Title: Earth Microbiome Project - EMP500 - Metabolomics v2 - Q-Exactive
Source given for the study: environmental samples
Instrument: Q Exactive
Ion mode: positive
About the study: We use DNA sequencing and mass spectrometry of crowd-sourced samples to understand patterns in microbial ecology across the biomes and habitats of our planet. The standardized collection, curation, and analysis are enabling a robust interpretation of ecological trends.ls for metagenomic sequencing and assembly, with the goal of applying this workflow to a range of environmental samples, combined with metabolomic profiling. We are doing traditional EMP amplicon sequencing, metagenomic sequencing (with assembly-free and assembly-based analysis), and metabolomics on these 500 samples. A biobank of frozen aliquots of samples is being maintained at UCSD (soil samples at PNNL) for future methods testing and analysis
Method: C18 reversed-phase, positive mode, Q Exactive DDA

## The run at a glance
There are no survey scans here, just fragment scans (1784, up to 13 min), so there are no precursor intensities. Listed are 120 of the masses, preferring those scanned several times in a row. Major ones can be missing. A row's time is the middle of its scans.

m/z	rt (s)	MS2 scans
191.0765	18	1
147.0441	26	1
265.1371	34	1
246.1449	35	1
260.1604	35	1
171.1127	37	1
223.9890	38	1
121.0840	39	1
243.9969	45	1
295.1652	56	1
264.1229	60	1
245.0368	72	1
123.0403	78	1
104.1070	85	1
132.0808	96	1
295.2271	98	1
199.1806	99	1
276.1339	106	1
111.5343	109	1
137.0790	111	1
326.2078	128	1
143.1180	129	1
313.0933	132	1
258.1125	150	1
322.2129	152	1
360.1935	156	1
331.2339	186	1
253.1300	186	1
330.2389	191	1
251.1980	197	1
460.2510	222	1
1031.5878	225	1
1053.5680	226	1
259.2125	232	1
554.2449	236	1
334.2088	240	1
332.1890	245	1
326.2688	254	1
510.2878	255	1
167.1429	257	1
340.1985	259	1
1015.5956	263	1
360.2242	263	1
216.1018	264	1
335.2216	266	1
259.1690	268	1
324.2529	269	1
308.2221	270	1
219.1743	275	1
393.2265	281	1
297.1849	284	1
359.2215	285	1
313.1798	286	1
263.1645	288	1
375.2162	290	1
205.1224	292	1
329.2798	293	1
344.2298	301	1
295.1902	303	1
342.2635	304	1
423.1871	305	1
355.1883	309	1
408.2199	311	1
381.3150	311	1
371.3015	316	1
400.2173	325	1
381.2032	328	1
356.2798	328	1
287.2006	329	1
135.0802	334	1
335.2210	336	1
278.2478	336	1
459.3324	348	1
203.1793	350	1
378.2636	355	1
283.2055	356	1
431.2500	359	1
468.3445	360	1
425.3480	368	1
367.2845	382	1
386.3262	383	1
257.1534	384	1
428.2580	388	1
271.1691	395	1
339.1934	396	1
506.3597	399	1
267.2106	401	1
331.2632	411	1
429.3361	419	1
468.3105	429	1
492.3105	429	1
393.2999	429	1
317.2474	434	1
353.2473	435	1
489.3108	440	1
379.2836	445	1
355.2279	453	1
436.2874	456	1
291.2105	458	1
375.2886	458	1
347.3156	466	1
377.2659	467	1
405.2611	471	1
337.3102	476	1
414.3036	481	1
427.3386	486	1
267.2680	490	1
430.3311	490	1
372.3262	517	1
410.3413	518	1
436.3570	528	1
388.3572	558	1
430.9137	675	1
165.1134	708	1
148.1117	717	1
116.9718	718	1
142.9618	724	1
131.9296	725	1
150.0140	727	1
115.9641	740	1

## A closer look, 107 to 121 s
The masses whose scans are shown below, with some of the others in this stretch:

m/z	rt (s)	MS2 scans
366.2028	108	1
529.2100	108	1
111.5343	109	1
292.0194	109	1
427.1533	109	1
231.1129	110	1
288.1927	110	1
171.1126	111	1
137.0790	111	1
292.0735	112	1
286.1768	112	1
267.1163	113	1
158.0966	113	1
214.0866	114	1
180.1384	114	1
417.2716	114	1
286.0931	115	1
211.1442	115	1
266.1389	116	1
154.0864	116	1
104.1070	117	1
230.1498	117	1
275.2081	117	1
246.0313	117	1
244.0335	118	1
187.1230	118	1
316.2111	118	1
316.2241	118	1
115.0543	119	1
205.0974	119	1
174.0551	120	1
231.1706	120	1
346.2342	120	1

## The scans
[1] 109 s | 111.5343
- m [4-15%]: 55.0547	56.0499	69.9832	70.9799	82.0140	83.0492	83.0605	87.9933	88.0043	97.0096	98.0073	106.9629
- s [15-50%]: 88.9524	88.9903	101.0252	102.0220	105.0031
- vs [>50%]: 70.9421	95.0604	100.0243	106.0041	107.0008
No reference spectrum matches. Formula: undetermined.

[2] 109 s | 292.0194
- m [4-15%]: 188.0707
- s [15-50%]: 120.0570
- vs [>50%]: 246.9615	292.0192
Ion formula probably C11H11BrN5+. Another ion of the same compound would help confirm this. Estimated probability 0.57.
Peak formulas, by exact mass:
292.0192 C11H11BrN5+ precursor
246.9615 C9H4BrN4+ (loss of C2H7N)

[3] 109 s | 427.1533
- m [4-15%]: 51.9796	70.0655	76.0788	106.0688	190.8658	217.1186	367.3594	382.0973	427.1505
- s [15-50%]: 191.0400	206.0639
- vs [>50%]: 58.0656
Ion formula probably C19H27N2O7S+. Estimated probability 0.53.
Peak formulas, by exact mass:
427.1505 C19H27N2O7S+ precursor
217.1186 C9H17N2O4+
206.0639 C11H12NOS+
191.0400 C10H9NOS+•
106.0688 C4H12NS+
70.0655 C4H8N+
58.0656 C3H8N+

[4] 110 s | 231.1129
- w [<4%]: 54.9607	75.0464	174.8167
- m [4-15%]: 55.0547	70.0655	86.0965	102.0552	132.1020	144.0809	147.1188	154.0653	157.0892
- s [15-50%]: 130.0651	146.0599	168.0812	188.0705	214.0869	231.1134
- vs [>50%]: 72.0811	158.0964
Formula C13H14N2O2, ion [M+H]+. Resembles Tetrahydroharman-3-carboxylic acid (CC1NC(C(=O)O)Cc2c1[nH]c1ccccc21) but not peak for peak; possibly an isomer. (Alkaloids and derivatives > Harmala alkaloids).
Peak formulas, by exact mass:
231.1134 C13H15N2O2+ precursor
214.0869 C13H12NO2+ (loss of NH3)
188.0705 C11H10NO2+ (loss of C2H5N)
168.0812 C12H10N+ (loss of CH5NO2)
158.0964 C11H12N+ (loss of C2H3NO2)
154.0653 C11H8N+ (loss of C2H7NO2)
146.0599 C9H8NO+ (loss of C4H7NO)
144.0809 C10H10N+ (loss of C3H5NO2)
130.0651 C9H8N+ (loss of C4H7NO2)
102.0552 C4H8NO2+ (loss of C9H7N)

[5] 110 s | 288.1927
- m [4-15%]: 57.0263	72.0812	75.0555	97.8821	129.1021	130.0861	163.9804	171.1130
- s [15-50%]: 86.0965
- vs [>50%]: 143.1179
C13H26N3O4+; most likely C13H25N3O4 as [M+H]+. No structure assigned. Estimated probability 0.97.
Peak formulas, by exact mass:
171.1130 C8H15N2O2+ (loss of C5H11NO2)
143.1179 C7H15N2O+ (loss of C6H11NO3)
130.0861 C6H12NO2+ (loss of C7H14N2O2)
129.1021 C6H13N2O+ (loss of C7H13NO3)
86.0965 C5H12N+
75.0555 C2H7N2O+
72.0812 C4H10N+
Candidates for C13H25N3O4 [M+H]+, with the chance of each:
Gly-Ile-Val, CCC(C)C(NC(=O)CN)C(=O)NC(C(=O)O)C(C)C (23%)
Gly-Leu-Val, CC(C)CC(NC(=O)CN)C(=O)NC(C(=O)O)C(C)C (7%)
not listed (70%)

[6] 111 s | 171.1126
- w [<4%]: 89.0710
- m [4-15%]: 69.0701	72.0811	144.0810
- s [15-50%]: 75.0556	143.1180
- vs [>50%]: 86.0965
Ion formula C8H15N2O2+; adduct and structure open. Estimated probability 1.00. Likely class: Carboxylic acids and derivatives.
Peak formulas, by exact mass:
143.1180 C7H15N2O+ (loss of CO)
86.0965 C5H12N+ (loss of C3H3NO2)
75.0556 C2H7N2O+ (loss of C6H8O)
72.0811 C4H10N+ (loss of C4H5NO2)
69.0701 C5H9+ (loss of C3H6N2O2)

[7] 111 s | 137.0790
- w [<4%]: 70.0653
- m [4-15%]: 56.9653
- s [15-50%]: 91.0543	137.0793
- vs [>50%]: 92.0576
Ion formula C8H10NO+; adduct and structure open. The selected precursor is its M+1 isotope peak.

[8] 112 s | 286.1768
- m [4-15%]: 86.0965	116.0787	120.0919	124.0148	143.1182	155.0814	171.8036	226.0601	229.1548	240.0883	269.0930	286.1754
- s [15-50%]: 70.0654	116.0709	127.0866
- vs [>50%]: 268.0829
Ion formula probably C13H24N3O4+. This scan alone may not settle the call. Estimated probability 0.73.
Peak formulas, by exact mass:
286.1754 C13H24N3O4+ precursor
229.1548 C11H21N2O3+ (loss of C2H3NO)
155.0814 C7H11N2O2+ (loss of C6H13NO2)
143.1182 C7H15N2O+ (loss of C6H9NO3)
127.0866 C6H11N2O+ (loss of C7H13NO3)
124.0148 C4H2N3O2+
116.0709 C5H10NO2+ (loss of C8H14N2O2)
86.0965 C5H12N+
70.0654 C4H8N+
Candidates for C13H23N3O4 [M+H]+, with the chance of each:
Gly-Ile-Pro, CCC(C)C(NC(=O)CN)C(=O)N1CCCC1C(=O)O (29%)
not listed (71%)

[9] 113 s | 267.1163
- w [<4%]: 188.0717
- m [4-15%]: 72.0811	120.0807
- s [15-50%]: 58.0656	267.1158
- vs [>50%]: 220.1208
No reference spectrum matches. Candidate ion formulas, none certain: C13H19N2O2S+, score 0.86. Top candidate: [M+H]+ of C13H18N2O2S. If C13H19N2O2S+: peaks explained: 120.0807 C8H10N+, 72.0811 C4H10N+, 58.0656 C3H8N+.

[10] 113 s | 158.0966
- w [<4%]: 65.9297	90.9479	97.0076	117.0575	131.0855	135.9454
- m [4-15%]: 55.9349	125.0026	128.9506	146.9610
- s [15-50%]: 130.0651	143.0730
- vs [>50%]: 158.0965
Ion formula C11H12N+; adduct and structure open. May be an in-source fragment. Estimated probability 0.95.
Peak formulas, by exact mass:
158.0965 C11H12N+ precursor
143.0730 C10H9N+•
131.0855 C10H11+ (loss of HCN)
130.0651 C9H8N+ (loss of C2H4)

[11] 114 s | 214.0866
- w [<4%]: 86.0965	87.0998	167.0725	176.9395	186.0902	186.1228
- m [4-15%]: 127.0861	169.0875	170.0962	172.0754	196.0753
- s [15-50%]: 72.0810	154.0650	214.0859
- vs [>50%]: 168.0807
Elutes with scan 4, and together they fit one molecule, C13H14N2O2, as [M+H]+ there and [M+H-NH3]+ here. So this ion is probably C13H12NO2+.
Peak formulas, by exact mass:
214.0859 C13H12NO2+ precursor
196.0753 C13H10NO+ (loss of H2O)
172.0754 C11H10NO+ (loss of C2H2O)
170.0962 C12H12N+ (loss of CO2)
168.0807 C12H10N+ (loss of CH2O2)
154.0650 C11H8N+ (loss of C2H4O2)

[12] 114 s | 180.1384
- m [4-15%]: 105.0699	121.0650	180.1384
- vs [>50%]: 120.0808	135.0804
Ion formula C11H18NO+; adduct and structure open. Estimated probability 0.99.
Peak formulas, by exact mass:
180.1384 C11H18NO+ precursor
135.0804 C9H11O+ (loss of C2H7N)
121.0650 C8H9O+ (loss of C3H9N)
120.0808 C8H10N+ (loss of C3H8O)
105.0699 C8H9+ (loss of C3H9NO)

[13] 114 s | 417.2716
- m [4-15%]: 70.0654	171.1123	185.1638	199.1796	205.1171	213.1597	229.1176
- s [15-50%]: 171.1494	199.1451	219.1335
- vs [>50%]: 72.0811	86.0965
C19H37N4O6+; most likely C19H36N4O6 as [M+H]+. No structure assigned. Estimated probability 0.98. Likely class: Polypeptides.
Peak formulas, by exact mass:
229.1176 C10H17N2O4+ (loss of C9H20N2O2)
219.1335 C9H19N2O4+ (loss of C10H18N2O2)
213.1597 C11H21N2O2+
199.1796 C11H23N2O+
185.1638 C10H21N2O+
171.1494 C9H19N2O+
171.1123 C8H15N2O2+
86.0965 C5H12N+
72.0811 C4H10N+
70.0654 C4H8N+
Candidates for C19H36N4O6 [M+H]+, with the chance of each:
CCC(C)C(NC(=O)C(NC(=O)C(N)C(C)C)C(C)C)C(=O)NC(CO)C(=O)O (in silico) (8%)
CC(C)CC(NC(=O)C(NC(=O)C(N)C(C)C)C(C)C)C(=O)NC(CO)C(=O)O (in silico) (3%)
not listed (89%)

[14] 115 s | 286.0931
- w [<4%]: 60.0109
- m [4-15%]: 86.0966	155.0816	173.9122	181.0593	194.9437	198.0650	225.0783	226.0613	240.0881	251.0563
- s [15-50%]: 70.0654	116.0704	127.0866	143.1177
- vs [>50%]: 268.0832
Ion formula probably C13H12N5O3+.

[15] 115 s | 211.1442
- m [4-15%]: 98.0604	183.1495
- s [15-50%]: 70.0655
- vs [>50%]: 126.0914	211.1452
Tentatively 1-[3-(2-oxopyrrolidin-1-yl)propyl]pyrrolidin-2-one, O=C1CCCN1CCCN1CCCC1=O (C11H18N2O2, [M+H]+). Estimated probability 0.59.
Peak formulas, by exact mass:
211.1452 C11H19N2O2+ precursor
183.1495 C10H19N2O+ (loss of CO)
126.0914 C7H12NO+ (loss of C4H7NO)
98.0604 C5H8NO+ (loss of C6H11NO)
70.0655 C4H8N+ (loss of C7H11NO2)
Candidates for C11H18N2O2 [M+H]+, with the chance of each:
1-[3-(2-oxopyrrolidin-1-yl)propyl]pyrrolidin-2-one, O=C1CCCN1CCCN1CCCC1=O (59%)
not listed (41%)

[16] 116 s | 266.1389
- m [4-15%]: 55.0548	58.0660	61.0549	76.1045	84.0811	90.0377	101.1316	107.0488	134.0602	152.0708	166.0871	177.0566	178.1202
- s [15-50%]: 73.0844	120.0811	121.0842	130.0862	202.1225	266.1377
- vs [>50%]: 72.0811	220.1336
Ion formula C14H20NO4+; adduct and structure open. Estimated probability 0.99.
Peak formulas, by exact mass:
266.1377 C14H20NO4+ precursor
220.1336 C13H18NO2+ (loss of CH2O2)
202.1225 C13H16NO+ (loss of CH2O2 + H2O)
166.0871 C9H12NO2+ (loss of C5H8O2)
152.0708 C8H10NO2+ (loss of C6H10O2)
134.0602 C8H8NO+ (loss of C6H12O3)
130.0862 C6H12NO2+ (loss of C8H8O2)
120.0811 C8H10N+ (loss of C6H10O4)
107.0488 C7H7O+ (loss of C7H13NO3)
84.0811 C5H10N+ (loss of C9H10O4)
72.0811 C4H10N+ (loss of C10H10O4)
58.0660 C3H8N+
55.0548 C4H7+

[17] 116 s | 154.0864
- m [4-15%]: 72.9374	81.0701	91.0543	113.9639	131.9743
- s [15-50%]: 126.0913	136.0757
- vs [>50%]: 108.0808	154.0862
Ion formula C8H12NO2+; adduct and structure open. Estimated probability 1.00.
Peak formulas, by exact mass:
154.0862 C8H12NO2+ precursor
136.0757 C8H10NO+ (loss of H2O)
126.0913 C7H12NO+ (loss of CO)
108.0808 C7H10N+ (loss of CH2O2)
91.0543 C7H7+ (loss of CH5NO2)
81.0701 C6H9+ (loss of C2H3NO2)

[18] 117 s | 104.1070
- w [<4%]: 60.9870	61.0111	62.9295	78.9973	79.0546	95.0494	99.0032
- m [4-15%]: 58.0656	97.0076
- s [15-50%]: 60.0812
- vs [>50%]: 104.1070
Tentatively Choline, C[N+](C)(C)CCO or a related isomer (C5H14NO, [M]+). Estimated probability 0.69. Likely class: Organonitrogen compounds.
Peak formulas, by exact mass:
104.1070 C5H14NO+ precursor
60.0812 C3H10N+ (loss of C2H4O)
58.0656 C3H8N+ (loss of C2H6O)
Candidates for C5H14NO [M]+, with the chance of each:
Choline, C[N+](C)(C)CCO (47%)
not listed (53%)

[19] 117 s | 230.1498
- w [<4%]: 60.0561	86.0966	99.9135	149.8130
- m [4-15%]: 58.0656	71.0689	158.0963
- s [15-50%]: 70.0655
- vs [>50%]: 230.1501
Ion formula probably C10H20N3O3+. Estimated probability 0.70.
Peak formulas, by exact mass:
230.1501 C10H20N3O3+ precursor
86.0966 C5H12N+ (loss of C5H8N2O3)
70.0655 C4H8N+ (loss of C6H12N2O3)
58.0656 C3H8N+ (loss of C7H12N2O3)

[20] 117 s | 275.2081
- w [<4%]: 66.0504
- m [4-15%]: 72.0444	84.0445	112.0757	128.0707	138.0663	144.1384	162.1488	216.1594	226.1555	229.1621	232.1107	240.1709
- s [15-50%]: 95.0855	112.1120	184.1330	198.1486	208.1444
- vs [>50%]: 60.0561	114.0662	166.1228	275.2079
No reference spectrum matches. Candidate ion formulas, none certain: C12H27N4O3+, score 0.39. Low-mass fragments fit 166.1228 C10H16NO+, 162.1488 C8H20NO2+, 144.1384 C8H18NO+, 114.0662 C4H8N3O+, 112.1120 C7H14N+, 112.0757 C6H10NO+, 95.0855 C7H11+, 84.0445 C4H6NO+, 72.0444 C3H6NO+.

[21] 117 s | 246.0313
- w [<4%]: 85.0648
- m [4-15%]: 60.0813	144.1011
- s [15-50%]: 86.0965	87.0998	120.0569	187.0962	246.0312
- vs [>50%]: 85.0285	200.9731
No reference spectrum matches. Formula: undetermined. Losses from the precursor: C2H7N to 200.9731.

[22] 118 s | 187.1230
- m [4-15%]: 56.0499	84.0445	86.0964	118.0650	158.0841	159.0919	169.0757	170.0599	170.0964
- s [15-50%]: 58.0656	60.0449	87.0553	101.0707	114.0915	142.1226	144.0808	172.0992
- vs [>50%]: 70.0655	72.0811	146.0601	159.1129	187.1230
C12H15N2+; most likely C12H14N2 as [M+H]+. No structure assigned. Estimated probability 0.82.
Peak formulas, by exact mass:
187.1230 C12H15N2+ precursor
172.0992 C11H12N2+•
170.0964 C12H12N+ (loss of NH3)
159.0919 C10H11N2+ (loss of C2H4)
158.0841 C10H10N2+•
144.0808 C10H10N+ (loss of C2H5N)
118.0650 C8H8N+ (loss of C4H7N)
72.0811 C4H10N+ (loss of C8H5N)
70.0655 C4H8N+ (loss of C8H7N)
58.0656 C3H8N+ (loss of C9H7N)
56.0499 C3H6N+ (loss of C9H9N)
Candidates for C12H14N2 [M+H]+, with the chance of each:
Azepindole, c1ccc2c(c1)cc1n2CCCNC1 (11%)
1-methyl-4,4a,9,9a-tetrahydro-1H-pyrido[3,4-b]indole, CC1N=CCC2c3ccccc3NC12 (5%)
CN1C=CC2c3ccccc3NC2C1 (in silico) (4%)
not listed (80%)

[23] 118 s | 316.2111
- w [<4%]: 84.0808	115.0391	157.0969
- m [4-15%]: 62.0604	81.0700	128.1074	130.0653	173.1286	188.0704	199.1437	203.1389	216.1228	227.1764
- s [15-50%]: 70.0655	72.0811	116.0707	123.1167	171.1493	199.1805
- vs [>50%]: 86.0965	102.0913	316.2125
C16H30NO5+; most likely C16H29NO5 as [M+H]+. No structure assigned. Estimated probability 0.89.
Peak formulas, by exact mass:
316.2125 C16H30NO5+ precursor
216.1228 C10H18NO4+ (loss of C6H12O)
130.0653 C9H8N+
128.1074 C7H14NO+ (loss of C9H16O4)
123.1167 C9H15+ (loss of C7H15NO5)
116.0707 C5H10NO2+
102.0913 C5H12NO+
86.0965 C5H12N+
81.0700 C6H9+
72.0811 C4H10N+
70.0655 C4H8N+
62.0604 C2H8NO+
Candidates for C16H29NO5 [M+H]+, with the chance of each:
COC(=O)CCC(=O)OCCN1C(C)(C)CC(O)CC1(C)C (10%)
CC1(C)CC(OC(=O)CCCC(=O)O)CC(C)(C)N1CCO (in silico) (4%)
COC(=O)CCC(=O)OC1CC(C)(C)N(CCO)C(C)(C)C1 (in silico) (4%)
not listed (82%)

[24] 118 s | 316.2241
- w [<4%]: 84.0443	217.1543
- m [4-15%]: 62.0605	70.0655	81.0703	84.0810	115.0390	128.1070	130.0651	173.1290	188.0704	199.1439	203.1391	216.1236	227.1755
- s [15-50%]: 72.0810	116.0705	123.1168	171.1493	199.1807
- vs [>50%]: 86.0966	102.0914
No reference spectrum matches. Formula: undetermined. Low-mass fragments fit 173.1290 C8H17N2O2+, 171.1493 C9H19N2O+, 123.1168 C9H15+, 116.0705 C5H10NO2+, 115.0390 C5H7O3+, 102.0914 C5H12NO+, 86.0966 C5H12N+, 84.0810 C5H10N+, 72.0810 C4H10N+, 70.0655 C4H8N+, 62.0605 C2H8NO+. Commonly read as 86.0966 (leucine or isoleucine immonium), though other structures fit.

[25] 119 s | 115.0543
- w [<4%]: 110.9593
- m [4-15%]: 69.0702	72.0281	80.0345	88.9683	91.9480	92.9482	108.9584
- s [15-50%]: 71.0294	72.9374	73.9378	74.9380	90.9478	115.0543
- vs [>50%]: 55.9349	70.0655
Likely inorganic or metal-containing ion. Estimated probability 0.80.

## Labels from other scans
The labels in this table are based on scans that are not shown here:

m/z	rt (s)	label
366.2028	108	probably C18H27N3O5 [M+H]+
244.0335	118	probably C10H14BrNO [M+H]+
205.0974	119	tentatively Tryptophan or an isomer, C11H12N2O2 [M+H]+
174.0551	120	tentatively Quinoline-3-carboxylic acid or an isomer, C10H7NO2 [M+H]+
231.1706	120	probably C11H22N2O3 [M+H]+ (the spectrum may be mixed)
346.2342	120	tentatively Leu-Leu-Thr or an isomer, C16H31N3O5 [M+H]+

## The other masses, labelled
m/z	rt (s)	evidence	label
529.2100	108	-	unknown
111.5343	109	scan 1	unknown
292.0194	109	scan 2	tentatively C11H11BrN5+
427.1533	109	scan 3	tentatively C19H27N2O7S+
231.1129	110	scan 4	tentatively Tetrahydroharman-3-carboxylic acid or an isomer, C13H14N2O2 [M+H]+
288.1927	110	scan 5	probably C13H25N3O4 [M+H]+
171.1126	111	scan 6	C8H15N2O2+
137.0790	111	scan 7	perhaps an isotope peak of C8H10NO+
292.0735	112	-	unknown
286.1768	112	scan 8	tentatively C13H24N3O4+
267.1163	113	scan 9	unknown
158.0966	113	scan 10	C11H12N+
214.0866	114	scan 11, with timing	probably [M+H-NH3]+ of the molecule that gives 231.1129 (tentatively Tetrahydroharman-3-carboxylic acid or an isomer)
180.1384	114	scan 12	C11H18NO+
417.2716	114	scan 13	probably C19H36N4O6 [M+H]+
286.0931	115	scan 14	tentatively C13H12N5O3+
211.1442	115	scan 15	tentatively 1-[3-(2-oxopyrrolidin-1-yl)propyl]pyrrolidin-2-one, C11H18N2O2 [M+H]+
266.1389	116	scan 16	C14H20NO4+
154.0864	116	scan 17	C8H12NO2+
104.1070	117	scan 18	tentatively Choline or an isomer, C5H14NO [M]+
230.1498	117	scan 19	tentatively C10H20N3O3+
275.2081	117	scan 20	unknown
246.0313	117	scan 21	unknown
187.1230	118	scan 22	probably C12H14N2 [M+H]+
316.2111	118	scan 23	probably C16H29NO5 [M+H]+
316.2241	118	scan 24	unknown
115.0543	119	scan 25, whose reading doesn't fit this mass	unknown

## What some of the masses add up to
- At 110 s, 2 masses probably come from one molecule, tentatively Tetrahydroharman-3-carboxylic acid or an isomer (C13H14N2O2): 231.1129 [M+H]+ and 214.0866 [M+H-NH3]+.